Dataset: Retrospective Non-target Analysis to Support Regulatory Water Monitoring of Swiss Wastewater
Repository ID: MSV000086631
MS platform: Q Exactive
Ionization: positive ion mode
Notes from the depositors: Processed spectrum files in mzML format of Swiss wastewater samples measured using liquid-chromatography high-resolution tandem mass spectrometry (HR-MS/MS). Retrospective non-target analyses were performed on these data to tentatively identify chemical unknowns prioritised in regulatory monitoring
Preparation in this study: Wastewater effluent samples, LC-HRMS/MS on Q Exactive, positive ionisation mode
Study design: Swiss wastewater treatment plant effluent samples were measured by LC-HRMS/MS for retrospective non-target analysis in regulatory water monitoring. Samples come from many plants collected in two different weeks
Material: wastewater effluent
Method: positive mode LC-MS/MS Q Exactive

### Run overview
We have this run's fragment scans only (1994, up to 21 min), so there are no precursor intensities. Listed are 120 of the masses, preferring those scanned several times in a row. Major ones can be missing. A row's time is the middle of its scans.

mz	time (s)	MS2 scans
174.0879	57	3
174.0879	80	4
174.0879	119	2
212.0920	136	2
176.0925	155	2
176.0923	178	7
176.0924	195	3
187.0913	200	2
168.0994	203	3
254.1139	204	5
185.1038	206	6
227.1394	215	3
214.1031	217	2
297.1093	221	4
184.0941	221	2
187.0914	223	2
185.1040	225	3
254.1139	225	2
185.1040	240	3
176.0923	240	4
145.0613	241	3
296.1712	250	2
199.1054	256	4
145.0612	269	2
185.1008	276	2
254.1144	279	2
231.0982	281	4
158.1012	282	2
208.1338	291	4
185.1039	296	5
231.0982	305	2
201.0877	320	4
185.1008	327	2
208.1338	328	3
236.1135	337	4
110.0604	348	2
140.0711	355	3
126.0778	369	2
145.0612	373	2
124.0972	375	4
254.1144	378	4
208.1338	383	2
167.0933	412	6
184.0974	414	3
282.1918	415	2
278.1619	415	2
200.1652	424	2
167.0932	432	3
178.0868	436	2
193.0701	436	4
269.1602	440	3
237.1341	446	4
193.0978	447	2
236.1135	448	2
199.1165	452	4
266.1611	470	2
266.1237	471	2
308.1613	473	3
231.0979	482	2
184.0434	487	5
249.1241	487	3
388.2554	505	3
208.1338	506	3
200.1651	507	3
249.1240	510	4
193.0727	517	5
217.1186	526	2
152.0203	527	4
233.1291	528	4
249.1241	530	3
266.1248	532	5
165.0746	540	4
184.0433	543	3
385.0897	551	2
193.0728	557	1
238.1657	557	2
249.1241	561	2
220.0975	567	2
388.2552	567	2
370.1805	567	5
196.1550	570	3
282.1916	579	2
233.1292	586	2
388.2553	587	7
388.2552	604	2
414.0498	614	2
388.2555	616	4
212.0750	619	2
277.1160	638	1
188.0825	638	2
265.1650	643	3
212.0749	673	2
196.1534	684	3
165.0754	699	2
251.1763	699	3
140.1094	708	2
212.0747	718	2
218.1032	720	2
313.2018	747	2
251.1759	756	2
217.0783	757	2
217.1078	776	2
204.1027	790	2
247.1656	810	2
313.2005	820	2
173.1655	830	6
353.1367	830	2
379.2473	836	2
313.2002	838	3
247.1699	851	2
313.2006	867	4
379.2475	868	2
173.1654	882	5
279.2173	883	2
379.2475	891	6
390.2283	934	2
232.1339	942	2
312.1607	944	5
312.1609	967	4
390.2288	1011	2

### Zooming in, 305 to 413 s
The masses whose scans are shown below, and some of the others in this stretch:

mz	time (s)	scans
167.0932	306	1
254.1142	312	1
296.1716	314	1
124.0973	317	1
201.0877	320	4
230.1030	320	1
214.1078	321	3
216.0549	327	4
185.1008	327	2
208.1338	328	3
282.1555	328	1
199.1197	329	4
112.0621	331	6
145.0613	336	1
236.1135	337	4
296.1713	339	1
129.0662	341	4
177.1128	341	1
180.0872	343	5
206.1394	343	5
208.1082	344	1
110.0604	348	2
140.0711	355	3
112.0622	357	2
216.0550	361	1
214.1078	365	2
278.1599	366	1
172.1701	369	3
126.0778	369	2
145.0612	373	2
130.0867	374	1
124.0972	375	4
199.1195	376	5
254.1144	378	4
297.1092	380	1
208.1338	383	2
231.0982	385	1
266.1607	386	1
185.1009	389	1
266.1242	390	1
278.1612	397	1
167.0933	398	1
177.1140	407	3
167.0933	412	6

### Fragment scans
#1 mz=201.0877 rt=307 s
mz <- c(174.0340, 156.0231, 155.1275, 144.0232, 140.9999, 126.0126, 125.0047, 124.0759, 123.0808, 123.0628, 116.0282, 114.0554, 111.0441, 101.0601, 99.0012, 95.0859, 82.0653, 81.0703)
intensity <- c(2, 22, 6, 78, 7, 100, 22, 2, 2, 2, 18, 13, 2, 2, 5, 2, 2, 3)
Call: Ion formula C8H13N2O4+; adduct and structure open. A better scan would help confirm this. Much of the strong signal is not assigned to this ion.

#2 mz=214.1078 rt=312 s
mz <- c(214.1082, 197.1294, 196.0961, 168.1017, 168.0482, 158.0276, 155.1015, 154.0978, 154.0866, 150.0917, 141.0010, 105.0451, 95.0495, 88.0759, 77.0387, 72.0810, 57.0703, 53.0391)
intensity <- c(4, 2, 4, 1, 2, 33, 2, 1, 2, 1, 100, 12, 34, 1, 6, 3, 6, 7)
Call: Ion formula probably C10H16NO4+. The call may need more than this one scan. Much of the strong signal is not assigned to this ion.

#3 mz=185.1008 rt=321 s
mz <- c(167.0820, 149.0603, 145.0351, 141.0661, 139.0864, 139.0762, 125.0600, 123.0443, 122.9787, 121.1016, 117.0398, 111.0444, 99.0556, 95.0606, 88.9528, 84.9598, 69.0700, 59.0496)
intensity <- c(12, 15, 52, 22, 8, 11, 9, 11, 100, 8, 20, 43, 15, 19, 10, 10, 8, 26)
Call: Ion formula probably C9H14NO3+. The selected precursor is its M+1 isotope peak.

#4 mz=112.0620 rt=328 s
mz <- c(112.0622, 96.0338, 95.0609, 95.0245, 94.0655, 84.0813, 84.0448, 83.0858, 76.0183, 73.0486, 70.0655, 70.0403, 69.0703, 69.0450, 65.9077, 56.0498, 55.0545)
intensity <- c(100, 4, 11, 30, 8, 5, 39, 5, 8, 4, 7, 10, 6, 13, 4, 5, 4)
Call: Ion formula C3H6N5+; adduct and structure open.

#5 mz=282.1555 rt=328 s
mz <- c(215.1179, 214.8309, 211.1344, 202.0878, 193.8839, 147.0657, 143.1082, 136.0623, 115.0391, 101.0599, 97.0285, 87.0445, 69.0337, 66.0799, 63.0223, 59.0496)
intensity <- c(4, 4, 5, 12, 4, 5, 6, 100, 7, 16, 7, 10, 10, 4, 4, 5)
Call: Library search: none. No formula scored well. By mass alone: 147.0657 C6H11O4+, 136.0623 C5H6N5+, 101.0599 C5H9O2+, 87.0445 C4H7O2+, 69.0337 C4H5O+. Commonly read as 136.0623 (protonated adenine), though other structures fit.

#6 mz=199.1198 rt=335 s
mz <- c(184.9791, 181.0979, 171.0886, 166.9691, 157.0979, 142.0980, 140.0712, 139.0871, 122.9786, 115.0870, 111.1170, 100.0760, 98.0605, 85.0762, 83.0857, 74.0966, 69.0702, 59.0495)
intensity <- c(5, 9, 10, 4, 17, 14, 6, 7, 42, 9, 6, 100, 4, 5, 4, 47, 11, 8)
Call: Fragments: 157.0979 C7H13N2O2+, 100.0760 C5H10NO+, 74.0966 C4H12N+. C8H15N4O2+; most likely C8H14N4O2 as [M+H]+. No structure assigned. Estimated probability 0.84.

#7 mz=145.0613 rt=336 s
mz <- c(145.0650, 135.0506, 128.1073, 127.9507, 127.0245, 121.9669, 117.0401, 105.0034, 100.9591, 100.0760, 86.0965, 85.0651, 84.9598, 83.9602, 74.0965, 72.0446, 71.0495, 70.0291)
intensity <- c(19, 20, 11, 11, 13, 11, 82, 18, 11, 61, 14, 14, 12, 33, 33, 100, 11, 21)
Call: Ion formula C5H9N2O3+; adduct and structure open. A better scan would help confirm this.

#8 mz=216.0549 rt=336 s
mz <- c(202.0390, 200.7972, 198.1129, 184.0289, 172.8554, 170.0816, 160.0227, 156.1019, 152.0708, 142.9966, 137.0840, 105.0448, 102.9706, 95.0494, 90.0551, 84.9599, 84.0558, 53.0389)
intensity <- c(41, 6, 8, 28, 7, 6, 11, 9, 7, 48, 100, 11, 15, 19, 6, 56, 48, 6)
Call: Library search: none. No formula scored well. Precursor loses CH4O to 184.0289. By mass alone: 170.0816 C8H12NO3+, 152.0708 C8H10NO2+, 105.0448 C6H5N2+, 95.0494 C6H7O+, 84.0558 C3H6N3+.

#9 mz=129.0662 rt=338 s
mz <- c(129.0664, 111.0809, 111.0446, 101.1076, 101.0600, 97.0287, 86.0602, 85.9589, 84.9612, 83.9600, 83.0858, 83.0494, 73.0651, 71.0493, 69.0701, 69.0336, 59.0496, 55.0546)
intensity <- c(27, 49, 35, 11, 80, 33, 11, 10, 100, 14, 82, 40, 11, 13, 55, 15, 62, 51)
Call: Fragments: 71.0493 C4H7O+, 69.0336 C4H5O+, 59.0496 C3H7O+, 55.0546 C4H7+. Ion formula C5H9N2O2+; adduct and structure open.

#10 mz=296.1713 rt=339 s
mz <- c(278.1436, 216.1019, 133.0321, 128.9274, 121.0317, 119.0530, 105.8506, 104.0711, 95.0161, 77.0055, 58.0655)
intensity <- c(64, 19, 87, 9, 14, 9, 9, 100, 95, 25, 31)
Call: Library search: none. No formula scored well. By mass alone: 104.0711 C4H10NO2+, 58.0655 C3H8N+.

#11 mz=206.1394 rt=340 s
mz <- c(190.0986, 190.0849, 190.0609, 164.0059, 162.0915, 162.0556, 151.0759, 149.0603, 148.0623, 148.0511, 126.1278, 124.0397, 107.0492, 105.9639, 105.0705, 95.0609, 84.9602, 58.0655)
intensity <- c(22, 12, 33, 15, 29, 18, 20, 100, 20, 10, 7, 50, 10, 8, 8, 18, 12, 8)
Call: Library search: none. No formula scored well. By mass alone: 148.0623 C6H6N5+, 126.1278 C8H16N+, 95.0609 C5H7N2+, 58.0655 C3H8N+.

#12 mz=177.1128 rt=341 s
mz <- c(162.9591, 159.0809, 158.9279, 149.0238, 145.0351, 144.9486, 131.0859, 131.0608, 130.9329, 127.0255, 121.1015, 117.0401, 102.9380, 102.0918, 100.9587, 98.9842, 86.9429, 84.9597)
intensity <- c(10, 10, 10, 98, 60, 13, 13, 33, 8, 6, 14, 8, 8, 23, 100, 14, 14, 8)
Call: Ion formula probably C8H17O4+. The call may need more than this one scan.

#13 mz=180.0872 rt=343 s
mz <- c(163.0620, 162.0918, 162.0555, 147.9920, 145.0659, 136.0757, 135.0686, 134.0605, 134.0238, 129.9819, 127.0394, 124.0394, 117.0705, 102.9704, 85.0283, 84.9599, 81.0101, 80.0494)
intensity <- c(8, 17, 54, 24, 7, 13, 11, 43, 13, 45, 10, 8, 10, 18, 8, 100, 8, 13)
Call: Ion formula probably C6H14NO5+. The call may need more than this one scan.

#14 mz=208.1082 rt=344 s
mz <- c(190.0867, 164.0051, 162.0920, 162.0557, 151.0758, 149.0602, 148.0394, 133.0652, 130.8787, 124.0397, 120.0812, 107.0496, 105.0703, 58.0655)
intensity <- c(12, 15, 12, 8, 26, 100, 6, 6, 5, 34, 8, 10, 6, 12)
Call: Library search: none. Tentative formulas, best first: C10H14N3O2+ 0.45. By mass alone: 151.0758 C9H11O2+, 124.0397 C6H6NO2+, 120.0812 C8H10N+, 107.0496 C7H7O+, 58.0655 C3H8N+.

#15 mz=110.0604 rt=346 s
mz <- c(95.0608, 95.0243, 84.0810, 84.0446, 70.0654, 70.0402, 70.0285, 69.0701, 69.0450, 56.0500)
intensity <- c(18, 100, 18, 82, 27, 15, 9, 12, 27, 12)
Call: Peaks explained: 84.0446 C4H6NO+, 70.0285 C3H4NO+, 56.0500 C3H6N+. Ion formula probably C6H8NO+. Much of the strong signal is not assigned to this ion.

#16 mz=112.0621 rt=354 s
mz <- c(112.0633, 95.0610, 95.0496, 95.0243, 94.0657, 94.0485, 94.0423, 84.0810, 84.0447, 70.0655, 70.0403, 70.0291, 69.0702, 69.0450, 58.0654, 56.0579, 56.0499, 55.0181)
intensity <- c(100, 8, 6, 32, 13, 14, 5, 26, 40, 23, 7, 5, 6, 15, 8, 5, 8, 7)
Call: Ion formula C3H6N5+; adduct and structure open.

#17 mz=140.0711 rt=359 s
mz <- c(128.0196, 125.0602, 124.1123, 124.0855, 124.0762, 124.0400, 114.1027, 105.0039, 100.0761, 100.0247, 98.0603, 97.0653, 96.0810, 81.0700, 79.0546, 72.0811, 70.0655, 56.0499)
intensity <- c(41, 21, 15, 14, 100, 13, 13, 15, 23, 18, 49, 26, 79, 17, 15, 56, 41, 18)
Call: Fragment formulas: 98.0603 C5H8NO+, 97.0653 C6H9O+, 96.0810 C6H10N+, 81.0700 C6H9+, 70.0655 C4H8N+, 56.0499 C3H6N+. Ion formula C7H10NO2+; adduct and structure open. Estimated probability 0.98.

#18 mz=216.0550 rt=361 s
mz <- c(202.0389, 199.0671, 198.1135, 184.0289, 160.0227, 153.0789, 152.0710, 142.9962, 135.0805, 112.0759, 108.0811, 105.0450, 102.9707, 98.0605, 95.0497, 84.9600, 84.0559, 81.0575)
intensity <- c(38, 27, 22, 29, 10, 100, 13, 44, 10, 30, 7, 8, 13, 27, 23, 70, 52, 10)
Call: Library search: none. No formula scored well. Precursor loses CH4O to 184.0289. By mass alone: 152.0710 C8H10NO2+, 112.0759 C6H10NO+, 98.0605 C5H8NO+, 95.0497 C6H7O+, 84.0559 C3H6N3+.

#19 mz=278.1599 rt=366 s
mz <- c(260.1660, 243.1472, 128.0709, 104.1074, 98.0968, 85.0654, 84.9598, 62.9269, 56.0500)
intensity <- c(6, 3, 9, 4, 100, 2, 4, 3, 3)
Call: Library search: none. Tentative formulas, best first: C12H24NO6+ 0.35. Precursor loses C6H12O6 to 98.0968. By mass alone: 128.0709 C6H10NO2+, 98.0968 C6H12N+.

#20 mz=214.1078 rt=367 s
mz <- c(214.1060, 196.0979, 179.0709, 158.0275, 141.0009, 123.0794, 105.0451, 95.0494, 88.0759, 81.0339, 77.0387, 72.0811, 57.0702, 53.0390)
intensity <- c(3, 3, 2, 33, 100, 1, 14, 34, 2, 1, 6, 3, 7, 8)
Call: Ion formula probably C10H16NO4+. The call may need more than this one scan. Much of the strong signal is not assigned to this ion.

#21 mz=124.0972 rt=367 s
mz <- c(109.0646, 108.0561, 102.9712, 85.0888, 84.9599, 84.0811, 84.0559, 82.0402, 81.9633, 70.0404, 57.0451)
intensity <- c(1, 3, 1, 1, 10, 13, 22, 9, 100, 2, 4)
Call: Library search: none. No formula scored well.

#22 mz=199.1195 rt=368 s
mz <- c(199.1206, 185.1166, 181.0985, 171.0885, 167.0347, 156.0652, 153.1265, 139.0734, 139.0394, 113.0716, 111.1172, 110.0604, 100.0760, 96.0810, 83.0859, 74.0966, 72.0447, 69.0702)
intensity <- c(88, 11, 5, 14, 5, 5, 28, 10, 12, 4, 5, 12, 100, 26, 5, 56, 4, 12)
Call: Assigned product ions: 100.0760 C5H10NO+, 96.0810 C6H10N+, 74.0966 C4H12N+. C8H15N4O2+; most likely C8H14N4O2 as [M+H]+. No structure assigned. Estimated probability 0.83.

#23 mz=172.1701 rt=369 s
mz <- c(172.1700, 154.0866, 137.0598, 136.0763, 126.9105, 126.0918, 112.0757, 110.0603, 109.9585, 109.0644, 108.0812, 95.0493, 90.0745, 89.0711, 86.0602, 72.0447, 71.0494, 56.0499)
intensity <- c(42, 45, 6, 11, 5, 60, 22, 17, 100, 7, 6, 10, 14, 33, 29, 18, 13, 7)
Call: Ion formula probably C10H22NO+. Much of the strong signal is not assigned to this ion.

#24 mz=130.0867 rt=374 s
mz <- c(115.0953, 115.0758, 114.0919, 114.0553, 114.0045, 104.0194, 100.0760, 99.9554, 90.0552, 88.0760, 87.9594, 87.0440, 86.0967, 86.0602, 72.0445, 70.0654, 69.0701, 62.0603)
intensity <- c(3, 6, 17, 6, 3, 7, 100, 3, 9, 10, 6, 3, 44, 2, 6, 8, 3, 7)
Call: Assigned product ions: 100.0760 C5H10NO+, 90.0552 C3H8NO2+, 88.0760 C4H10NO+, 86.0967 C5H12N+. C6H12NO2+; most likely C6H11NO2 as [M+H]+. No structure assigned. Estimated probability 0.92.

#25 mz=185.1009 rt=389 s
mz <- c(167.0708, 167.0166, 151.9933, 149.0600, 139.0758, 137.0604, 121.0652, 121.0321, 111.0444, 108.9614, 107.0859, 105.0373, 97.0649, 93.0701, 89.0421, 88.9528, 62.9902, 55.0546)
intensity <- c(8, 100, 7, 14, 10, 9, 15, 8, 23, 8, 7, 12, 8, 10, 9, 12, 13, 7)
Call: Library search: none. No formula scored well. By mass alone: 107.0859 C8H11+, 97.0649 C6H9O+, 93.0701 C7H9+, 55.0546 C4H7+.

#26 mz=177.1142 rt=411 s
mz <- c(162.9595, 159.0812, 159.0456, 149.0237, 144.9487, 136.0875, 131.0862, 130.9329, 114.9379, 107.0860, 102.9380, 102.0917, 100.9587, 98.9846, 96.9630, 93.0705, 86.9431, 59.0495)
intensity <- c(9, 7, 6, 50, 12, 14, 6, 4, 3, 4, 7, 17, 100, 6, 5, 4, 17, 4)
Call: Peaks explained: 136.0875 C7H10N3+, 93.0705 C7H9+. Ion formula probably C9H13N4+. Much of the strong signal is not assigned to this ion.

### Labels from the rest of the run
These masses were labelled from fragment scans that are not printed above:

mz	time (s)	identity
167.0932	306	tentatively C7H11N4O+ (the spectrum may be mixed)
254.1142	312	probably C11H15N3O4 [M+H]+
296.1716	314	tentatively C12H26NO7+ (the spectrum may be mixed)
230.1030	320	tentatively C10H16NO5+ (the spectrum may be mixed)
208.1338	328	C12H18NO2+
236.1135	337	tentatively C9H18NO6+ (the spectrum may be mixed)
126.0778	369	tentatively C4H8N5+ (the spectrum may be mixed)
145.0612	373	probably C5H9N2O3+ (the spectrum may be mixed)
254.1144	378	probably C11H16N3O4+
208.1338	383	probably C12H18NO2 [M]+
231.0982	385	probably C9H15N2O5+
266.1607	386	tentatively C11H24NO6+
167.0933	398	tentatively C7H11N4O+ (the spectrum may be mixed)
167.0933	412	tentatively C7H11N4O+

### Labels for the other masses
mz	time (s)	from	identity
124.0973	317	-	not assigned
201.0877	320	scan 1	probably C8H13N2O4+ (the spectrum may be mixed)
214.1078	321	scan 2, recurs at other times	tentatively C10H16NO4+ (the spectrum may be mixed) (perhaps background, or a peak's tail)
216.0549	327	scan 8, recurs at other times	not assigned (perhaps background, or a peak's tail)
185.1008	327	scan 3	perhaps an isotope peak of C9H14NO3+
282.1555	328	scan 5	not assigned
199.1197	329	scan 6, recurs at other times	probably C8H14N4O2 [M+H]+ (perhaps background, or a peak's tail)
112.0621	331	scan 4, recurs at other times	probably C3H6N5+ (perhaps background, or a peak's tail)
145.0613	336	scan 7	probably C5H9N2O3+
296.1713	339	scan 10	not assigned
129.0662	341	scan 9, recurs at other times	probably C5H9N2O2+ (perhaps background, or a peak's tail)
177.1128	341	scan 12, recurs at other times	tentatively C8H17O4+ (perhaps background, or a peak's tail)
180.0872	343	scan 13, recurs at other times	tentatively C6H14NO5+ (perhaps background, or a peak's tail)
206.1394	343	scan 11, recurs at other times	not assigned (perhaps background, or a peak's tail)
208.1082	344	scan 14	not assigned
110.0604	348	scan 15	tentatively C6H8NO+ (the spectrum may be mixed)
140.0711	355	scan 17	C7H10NO2+
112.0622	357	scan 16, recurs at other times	probably C3H6N5+ (perhaps background, or a peak's tail)
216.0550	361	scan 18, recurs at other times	not assigned (perhaps background, or a peak's tail)
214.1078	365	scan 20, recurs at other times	tentatively C10H16NO4+ (the spectrum may be mixed) (perhaps background, or a peak's tail)
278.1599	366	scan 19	not assigned
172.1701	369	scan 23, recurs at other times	tentatively C10H22NO+ (the spectrum may be mixed) (perhaps background, or a peak's tail)
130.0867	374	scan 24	probably C6H11NO2 [M+H]+
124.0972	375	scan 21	not assigned
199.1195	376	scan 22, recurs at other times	probably C8H14N4O2 [M+H]+ (perhaps background, or a peak's tail)
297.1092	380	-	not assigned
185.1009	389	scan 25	not assigned
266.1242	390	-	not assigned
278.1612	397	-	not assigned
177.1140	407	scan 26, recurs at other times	tentatively C9H13N4+ (the spectrum may be mixed) (perhaps background, or a peak's tail)